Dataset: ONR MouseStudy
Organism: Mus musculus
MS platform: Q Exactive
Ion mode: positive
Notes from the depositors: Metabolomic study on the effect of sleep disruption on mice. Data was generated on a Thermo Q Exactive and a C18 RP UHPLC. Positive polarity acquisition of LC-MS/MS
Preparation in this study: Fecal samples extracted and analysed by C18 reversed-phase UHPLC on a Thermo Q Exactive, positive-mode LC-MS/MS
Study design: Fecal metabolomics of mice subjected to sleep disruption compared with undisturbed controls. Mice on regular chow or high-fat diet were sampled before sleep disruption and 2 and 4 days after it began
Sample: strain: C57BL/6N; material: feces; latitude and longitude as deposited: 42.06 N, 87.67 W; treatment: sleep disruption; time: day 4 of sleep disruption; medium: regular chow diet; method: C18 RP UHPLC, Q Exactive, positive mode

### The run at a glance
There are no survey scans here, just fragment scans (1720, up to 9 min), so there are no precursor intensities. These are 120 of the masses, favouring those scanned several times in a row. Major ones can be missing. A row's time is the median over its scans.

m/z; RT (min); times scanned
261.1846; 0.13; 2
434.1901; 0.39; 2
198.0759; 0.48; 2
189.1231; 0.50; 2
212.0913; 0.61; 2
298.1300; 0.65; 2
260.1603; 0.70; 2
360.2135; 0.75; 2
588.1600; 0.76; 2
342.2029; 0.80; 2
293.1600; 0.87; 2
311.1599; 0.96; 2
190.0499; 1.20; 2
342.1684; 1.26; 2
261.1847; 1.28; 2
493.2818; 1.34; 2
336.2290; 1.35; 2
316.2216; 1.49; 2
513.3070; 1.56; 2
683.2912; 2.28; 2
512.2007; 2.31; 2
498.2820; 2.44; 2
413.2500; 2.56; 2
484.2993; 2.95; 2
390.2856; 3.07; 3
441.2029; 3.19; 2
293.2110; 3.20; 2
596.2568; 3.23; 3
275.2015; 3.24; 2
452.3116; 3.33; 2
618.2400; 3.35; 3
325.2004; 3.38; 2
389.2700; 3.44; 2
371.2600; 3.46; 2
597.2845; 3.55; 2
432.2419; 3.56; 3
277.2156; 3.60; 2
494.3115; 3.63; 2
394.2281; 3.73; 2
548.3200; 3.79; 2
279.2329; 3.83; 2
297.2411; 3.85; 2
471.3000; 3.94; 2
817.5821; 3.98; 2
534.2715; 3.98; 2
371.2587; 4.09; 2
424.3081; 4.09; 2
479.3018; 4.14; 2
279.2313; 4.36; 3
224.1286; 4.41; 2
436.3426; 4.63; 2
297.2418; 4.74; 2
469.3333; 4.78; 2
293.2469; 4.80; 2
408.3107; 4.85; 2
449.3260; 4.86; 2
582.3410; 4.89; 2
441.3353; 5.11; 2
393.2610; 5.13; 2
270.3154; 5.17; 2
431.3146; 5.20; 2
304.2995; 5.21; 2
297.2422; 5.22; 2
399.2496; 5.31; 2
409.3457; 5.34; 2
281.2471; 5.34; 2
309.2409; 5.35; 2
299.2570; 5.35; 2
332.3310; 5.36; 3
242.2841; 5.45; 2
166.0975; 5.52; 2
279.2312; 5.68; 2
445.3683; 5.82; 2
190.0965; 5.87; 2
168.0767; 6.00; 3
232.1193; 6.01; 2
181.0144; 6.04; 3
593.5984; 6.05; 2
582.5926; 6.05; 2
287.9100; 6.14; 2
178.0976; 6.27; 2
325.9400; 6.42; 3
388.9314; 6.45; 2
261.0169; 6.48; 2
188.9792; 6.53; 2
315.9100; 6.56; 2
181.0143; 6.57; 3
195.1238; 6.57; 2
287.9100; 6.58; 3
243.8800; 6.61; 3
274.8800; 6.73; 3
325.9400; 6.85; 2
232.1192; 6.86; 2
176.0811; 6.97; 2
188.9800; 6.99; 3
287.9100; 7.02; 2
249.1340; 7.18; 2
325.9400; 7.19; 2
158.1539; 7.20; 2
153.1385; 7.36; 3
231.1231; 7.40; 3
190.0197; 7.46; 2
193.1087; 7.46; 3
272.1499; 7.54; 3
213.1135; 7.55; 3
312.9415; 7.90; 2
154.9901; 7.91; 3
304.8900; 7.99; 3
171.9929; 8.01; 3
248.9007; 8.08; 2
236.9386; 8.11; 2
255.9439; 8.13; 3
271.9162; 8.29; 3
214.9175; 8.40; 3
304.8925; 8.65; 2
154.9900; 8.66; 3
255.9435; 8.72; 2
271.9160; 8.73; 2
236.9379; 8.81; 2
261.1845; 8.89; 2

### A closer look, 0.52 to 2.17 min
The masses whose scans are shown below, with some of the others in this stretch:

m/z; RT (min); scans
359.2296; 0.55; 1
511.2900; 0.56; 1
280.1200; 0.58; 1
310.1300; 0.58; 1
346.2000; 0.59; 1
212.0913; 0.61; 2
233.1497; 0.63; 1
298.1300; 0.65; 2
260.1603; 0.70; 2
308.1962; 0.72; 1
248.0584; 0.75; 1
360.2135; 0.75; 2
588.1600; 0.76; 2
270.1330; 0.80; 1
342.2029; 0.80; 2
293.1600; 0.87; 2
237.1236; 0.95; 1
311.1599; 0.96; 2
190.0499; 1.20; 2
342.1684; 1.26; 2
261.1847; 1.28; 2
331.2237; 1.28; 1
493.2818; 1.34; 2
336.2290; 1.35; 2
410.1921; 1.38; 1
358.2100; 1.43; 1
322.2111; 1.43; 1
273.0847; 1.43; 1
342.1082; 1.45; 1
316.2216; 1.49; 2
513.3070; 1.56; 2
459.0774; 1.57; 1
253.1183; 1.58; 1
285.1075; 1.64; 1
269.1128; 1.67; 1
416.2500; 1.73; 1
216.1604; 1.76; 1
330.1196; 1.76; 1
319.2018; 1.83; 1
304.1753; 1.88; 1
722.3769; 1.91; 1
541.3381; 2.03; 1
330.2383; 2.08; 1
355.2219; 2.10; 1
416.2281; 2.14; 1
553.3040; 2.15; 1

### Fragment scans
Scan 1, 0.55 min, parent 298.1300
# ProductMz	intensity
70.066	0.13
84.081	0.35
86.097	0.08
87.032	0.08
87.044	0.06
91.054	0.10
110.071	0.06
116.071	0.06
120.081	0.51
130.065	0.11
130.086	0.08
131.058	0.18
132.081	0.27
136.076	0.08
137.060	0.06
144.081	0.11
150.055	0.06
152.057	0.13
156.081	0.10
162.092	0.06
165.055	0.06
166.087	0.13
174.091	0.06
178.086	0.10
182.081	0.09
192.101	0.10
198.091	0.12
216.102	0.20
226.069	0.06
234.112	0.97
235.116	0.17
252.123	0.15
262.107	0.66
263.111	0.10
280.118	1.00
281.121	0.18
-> Likely formula C14H19NO6 ([M+H]+, ion C14H20NO6+). Class: Carboxylic acids and derivatives.
Chance of each structure for C14H19NO6 [M+H]+: 24% O=C(O)C(Cc1ccccc1)NCC1(O)OCC(O)C1O; 19% O=C(O)C(Cc1ccccc1)NCC(=O)C(O)C(O)CO; 57% other

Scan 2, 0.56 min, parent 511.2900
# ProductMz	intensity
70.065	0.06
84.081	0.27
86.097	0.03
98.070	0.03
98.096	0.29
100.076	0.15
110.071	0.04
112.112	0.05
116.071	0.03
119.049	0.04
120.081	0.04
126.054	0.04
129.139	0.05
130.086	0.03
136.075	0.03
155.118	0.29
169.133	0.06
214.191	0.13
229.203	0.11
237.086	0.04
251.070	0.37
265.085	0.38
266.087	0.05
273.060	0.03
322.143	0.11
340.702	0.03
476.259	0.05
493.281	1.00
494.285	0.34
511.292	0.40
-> Likely formula C28H38N4O5 ([M+H]+, ion C28H39N4O5+).

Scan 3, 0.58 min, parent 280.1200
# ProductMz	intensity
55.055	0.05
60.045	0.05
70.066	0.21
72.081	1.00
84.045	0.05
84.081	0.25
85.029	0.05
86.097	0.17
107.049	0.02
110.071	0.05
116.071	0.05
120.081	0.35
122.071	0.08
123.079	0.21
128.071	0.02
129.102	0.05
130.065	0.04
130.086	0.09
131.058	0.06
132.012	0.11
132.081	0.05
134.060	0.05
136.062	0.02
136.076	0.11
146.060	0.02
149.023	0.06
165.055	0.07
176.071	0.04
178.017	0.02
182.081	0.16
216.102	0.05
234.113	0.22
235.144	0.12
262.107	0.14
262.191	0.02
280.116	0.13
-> Appears at about the same time as scan 1, and the two masses fit one molecule, C14H19NO6, as [M+H]+ there and [M+H-H2O]+ here. That would make the ion C14H18NO5+.

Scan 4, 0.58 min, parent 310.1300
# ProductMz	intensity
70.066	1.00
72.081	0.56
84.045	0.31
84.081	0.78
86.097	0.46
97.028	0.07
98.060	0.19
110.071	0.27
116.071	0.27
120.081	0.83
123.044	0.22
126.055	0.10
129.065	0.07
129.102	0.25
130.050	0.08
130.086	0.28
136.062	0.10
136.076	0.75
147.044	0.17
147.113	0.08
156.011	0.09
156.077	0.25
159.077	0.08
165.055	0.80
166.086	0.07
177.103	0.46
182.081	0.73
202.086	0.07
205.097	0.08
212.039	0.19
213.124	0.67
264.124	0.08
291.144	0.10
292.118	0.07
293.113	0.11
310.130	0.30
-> The ion is C15H20NO6+. Class: Carboxylic acids and derivatives.

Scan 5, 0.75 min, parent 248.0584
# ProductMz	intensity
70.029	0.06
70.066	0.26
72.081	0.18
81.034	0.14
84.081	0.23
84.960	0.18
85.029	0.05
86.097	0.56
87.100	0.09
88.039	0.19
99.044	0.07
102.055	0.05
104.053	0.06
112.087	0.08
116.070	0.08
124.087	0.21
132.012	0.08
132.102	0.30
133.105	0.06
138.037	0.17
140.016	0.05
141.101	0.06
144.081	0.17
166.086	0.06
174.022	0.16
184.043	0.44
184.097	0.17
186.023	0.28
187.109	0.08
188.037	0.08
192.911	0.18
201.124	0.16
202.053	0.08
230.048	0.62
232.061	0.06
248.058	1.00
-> Likely formula C9H13NO5S ([M+H]+, ion C9H14NO5S+). Class: Carboxylic acids and derivatives.

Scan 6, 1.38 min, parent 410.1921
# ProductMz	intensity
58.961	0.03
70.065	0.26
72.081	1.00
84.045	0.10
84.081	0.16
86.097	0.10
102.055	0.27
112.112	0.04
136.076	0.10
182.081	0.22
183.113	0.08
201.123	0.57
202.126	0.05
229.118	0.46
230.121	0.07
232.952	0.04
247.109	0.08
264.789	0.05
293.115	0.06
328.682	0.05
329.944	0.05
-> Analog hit: Glu-Val-Phe | CC(C)C(NC(=O)C(N)CCC(=O)O)C(=O)NC(Cc1ccccc1)C(=O)O | [M+H]+ | delta +15.9949 | +O. 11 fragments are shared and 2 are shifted. So [M+H]+ of C19H27N3O7. The formula is firmer than the structure.

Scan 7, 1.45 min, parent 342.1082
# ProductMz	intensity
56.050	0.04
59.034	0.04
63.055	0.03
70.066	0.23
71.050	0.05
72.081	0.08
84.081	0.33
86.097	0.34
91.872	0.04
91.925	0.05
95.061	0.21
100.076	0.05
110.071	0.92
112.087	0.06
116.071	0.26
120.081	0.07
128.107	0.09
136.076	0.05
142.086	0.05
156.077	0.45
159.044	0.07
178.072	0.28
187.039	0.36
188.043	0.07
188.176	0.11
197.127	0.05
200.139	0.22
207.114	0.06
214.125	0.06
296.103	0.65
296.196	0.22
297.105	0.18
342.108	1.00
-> Likely formula C17H15N3O5 ([M+H]+, ion C17H16N3O5+).

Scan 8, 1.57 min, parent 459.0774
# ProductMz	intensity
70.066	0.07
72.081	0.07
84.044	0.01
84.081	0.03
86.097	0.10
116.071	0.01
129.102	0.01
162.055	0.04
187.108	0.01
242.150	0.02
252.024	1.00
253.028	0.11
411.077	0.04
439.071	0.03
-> Formula candidates: C19H15N4O10+, score 0.09. By mass alone: 86.097 C5H12N+, 72.081 C4H10N+, 70.066 C4H8N+.

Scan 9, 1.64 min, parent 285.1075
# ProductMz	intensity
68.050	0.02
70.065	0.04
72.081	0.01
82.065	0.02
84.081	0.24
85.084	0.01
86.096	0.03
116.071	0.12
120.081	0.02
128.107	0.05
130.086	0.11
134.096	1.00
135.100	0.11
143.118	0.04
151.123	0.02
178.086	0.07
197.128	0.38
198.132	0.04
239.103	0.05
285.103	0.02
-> Formula only (level 4): C12H16N2O6, [M+H]+.

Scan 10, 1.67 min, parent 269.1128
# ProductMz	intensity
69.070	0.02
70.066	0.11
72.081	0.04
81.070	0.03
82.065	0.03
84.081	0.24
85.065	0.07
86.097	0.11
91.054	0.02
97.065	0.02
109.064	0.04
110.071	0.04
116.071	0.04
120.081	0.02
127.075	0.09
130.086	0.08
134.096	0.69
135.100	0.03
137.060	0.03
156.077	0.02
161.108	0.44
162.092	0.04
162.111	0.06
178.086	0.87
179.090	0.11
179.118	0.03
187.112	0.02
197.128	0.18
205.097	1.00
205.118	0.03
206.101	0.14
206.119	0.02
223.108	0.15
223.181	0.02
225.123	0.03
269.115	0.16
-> Likely formula C12H16N2O5 ([M+H]+, ion C12H17N2O5+). Class: Carboxylic acids and derivatives.
Chance of each structure for C12H16N2O5 [M+H]+: 18% NC(CCCCn1c(C=O)ccc1C(=O)O)C(=O)O (in silico); 82% other

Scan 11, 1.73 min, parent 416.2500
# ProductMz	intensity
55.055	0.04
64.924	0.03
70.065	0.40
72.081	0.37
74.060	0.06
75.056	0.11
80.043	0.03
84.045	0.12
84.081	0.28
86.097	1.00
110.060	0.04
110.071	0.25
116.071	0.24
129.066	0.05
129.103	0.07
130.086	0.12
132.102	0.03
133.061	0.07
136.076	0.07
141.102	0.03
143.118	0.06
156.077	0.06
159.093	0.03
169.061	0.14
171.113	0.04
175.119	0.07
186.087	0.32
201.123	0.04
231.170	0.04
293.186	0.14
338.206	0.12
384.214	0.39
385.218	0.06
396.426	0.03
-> Likely formula C18H33N5O6 ([M+H]+, ion C18H34N5O6+).

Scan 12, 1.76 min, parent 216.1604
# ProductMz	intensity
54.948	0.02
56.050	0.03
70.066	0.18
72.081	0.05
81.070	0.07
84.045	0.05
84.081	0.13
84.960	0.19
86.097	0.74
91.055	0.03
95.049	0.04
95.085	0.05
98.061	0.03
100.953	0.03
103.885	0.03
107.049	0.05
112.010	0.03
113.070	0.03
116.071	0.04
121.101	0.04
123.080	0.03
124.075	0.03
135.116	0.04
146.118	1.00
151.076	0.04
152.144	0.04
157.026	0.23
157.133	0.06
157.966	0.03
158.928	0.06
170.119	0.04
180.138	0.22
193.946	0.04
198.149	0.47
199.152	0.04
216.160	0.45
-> Likely formula C11H21NO3 ([M+H]+, ion C11H22NO3+).

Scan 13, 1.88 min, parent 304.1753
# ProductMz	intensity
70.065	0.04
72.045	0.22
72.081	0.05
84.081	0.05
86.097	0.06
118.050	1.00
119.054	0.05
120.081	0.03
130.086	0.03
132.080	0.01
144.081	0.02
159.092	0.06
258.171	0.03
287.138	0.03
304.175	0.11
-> Tentative composition C14H26NO6+.
Chance of each structure for C14H25NO6 [M+H]+: 23% CC(C)(C)OC(=O)CN(CC(=O)O)CC(=O)OC(C)(C)C; 77% other

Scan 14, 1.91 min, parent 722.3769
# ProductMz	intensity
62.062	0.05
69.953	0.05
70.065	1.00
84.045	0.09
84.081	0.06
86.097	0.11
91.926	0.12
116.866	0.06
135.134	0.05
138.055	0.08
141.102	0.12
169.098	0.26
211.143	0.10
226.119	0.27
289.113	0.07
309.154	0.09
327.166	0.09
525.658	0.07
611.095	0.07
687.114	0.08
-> Likely formula C33H51N7O11 ([M+H]+, ion C33H52N7O11+). Class: Polypeptides.
Chance of each structure for C33H51N7O11 [M+H]+: 16% CC(C)CC(N)C(=O)N1CCCC1C(=O)NC(C)C(=O)NCC(=O)NC(C(=O)NC(C(=O)NC(Cc1ccc(O)cc1)C(=O)O)C(C)O)C(C)O (in silico); 84% other

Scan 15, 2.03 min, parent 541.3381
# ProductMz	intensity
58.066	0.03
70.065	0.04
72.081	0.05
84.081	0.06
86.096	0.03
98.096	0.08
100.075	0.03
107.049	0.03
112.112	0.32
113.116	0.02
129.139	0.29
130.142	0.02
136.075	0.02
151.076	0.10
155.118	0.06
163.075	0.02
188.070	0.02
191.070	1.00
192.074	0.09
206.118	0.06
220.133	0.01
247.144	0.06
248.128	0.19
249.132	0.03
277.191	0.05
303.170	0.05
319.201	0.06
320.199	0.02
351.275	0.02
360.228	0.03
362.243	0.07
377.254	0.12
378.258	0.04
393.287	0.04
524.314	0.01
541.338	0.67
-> Likely formula C30H44N4O5 ([M+H]+, ion C30H45N4O5+).

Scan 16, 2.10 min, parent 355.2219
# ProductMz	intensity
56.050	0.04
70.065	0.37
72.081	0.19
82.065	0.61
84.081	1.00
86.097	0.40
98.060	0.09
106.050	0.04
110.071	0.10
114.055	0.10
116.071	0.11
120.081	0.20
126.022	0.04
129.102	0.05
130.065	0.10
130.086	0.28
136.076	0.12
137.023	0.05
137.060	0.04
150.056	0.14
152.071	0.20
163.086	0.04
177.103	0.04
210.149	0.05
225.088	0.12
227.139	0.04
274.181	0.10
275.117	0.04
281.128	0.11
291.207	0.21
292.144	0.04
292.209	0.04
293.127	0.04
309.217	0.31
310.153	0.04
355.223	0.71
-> Likely formula C18H30N2O5 ([M+H]+, ion C18H31N2O5+).

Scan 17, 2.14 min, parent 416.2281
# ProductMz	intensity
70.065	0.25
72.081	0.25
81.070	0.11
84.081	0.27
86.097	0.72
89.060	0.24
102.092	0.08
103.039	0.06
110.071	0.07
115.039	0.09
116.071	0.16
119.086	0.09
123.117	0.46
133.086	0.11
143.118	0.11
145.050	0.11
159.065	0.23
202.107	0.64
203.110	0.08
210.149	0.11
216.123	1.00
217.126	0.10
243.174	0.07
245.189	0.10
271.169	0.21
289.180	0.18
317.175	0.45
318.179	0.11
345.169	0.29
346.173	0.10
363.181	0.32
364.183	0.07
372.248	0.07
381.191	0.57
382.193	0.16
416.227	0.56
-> The ion is C20H34NO8+.

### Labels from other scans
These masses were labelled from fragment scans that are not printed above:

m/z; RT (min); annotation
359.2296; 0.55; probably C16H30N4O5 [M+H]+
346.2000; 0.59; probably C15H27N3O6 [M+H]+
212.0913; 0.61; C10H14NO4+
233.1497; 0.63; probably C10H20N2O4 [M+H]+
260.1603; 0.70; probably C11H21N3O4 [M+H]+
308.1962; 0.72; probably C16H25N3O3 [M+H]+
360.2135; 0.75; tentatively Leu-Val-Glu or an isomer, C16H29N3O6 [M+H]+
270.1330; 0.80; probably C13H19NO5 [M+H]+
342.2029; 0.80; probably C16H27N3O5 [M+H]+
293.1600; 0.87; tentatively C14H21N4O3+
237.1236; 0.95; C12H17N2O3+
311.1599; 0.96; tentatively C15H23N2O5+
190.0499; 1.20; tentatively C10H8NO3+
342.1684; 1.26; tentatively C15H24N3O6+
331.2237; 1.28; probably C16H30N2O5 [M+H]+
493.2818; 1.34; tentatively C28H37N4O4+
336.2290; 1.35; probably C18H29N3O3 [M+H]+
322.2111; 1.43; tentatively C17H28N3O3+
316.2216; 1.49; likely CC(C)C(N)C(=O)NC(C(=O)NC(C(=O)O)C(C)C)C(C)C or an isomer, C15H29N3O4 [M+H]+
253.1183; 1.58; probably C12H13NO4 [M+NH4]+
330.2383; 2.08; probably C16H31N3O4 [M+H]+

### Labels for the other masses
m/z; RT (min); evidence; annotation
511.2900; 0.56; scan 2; probably C28H38N4O5 [M+H]+
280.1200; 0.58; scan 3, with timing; probably [M+H-H2O]+ of the molecule that gives 298.1300 (C14H19NO6)
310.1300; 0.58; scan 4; C15H20NO6+
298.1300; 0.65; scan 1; probably C14H19NO6 [M+H]+
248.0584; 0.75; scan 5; probably C9H13NO5S [M+H]+
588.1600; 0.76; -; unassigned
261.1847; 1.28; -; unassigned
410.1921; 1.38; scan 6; probably C19H27N3O7 [M+H]+
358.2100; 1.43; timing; probably [M+Na]+ of the molecule that gives 336.2290 (C18H29N3O3)
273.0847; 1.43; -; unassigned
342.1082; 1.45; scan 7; probably C17H15N3O5 [M+H]+
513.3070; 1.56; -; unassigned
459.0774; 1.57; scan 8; unassigned
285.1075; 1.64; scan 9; probably C12H16N2O6 [M+H]+
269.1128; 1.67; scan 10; probably C12H16N2O5 [M+H]+
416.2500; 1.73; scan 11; probably C18H33N5O6 [M+H]+
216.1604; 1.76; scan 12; probably C11H21NO3 [M+H]+
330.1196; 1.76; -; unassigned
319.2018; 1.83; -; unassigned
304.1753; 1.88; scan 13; tentatively C14H26NO6+
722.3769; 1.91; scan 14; probably C33H51N7O11 [M+H]+
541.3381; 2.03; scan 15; probably C30H44N4O5 [M+H]+
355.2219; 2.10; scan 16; probably C18H30N2O5 [M+H]+
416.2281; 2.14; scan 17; C20H34NO8+
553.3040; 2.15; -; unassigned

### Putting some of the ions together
- At 0.65 min, 2 masses probably come from one molecule, C14H19NO6: 298.1300 [M+H]+ and 280.1200 [M+H-H2O]+.
- At 1.35 min, 2 masses probably come from one molecule, C18H29N3O3: 336.2290 [M+H]+ and 358.2100 [M+Na]+.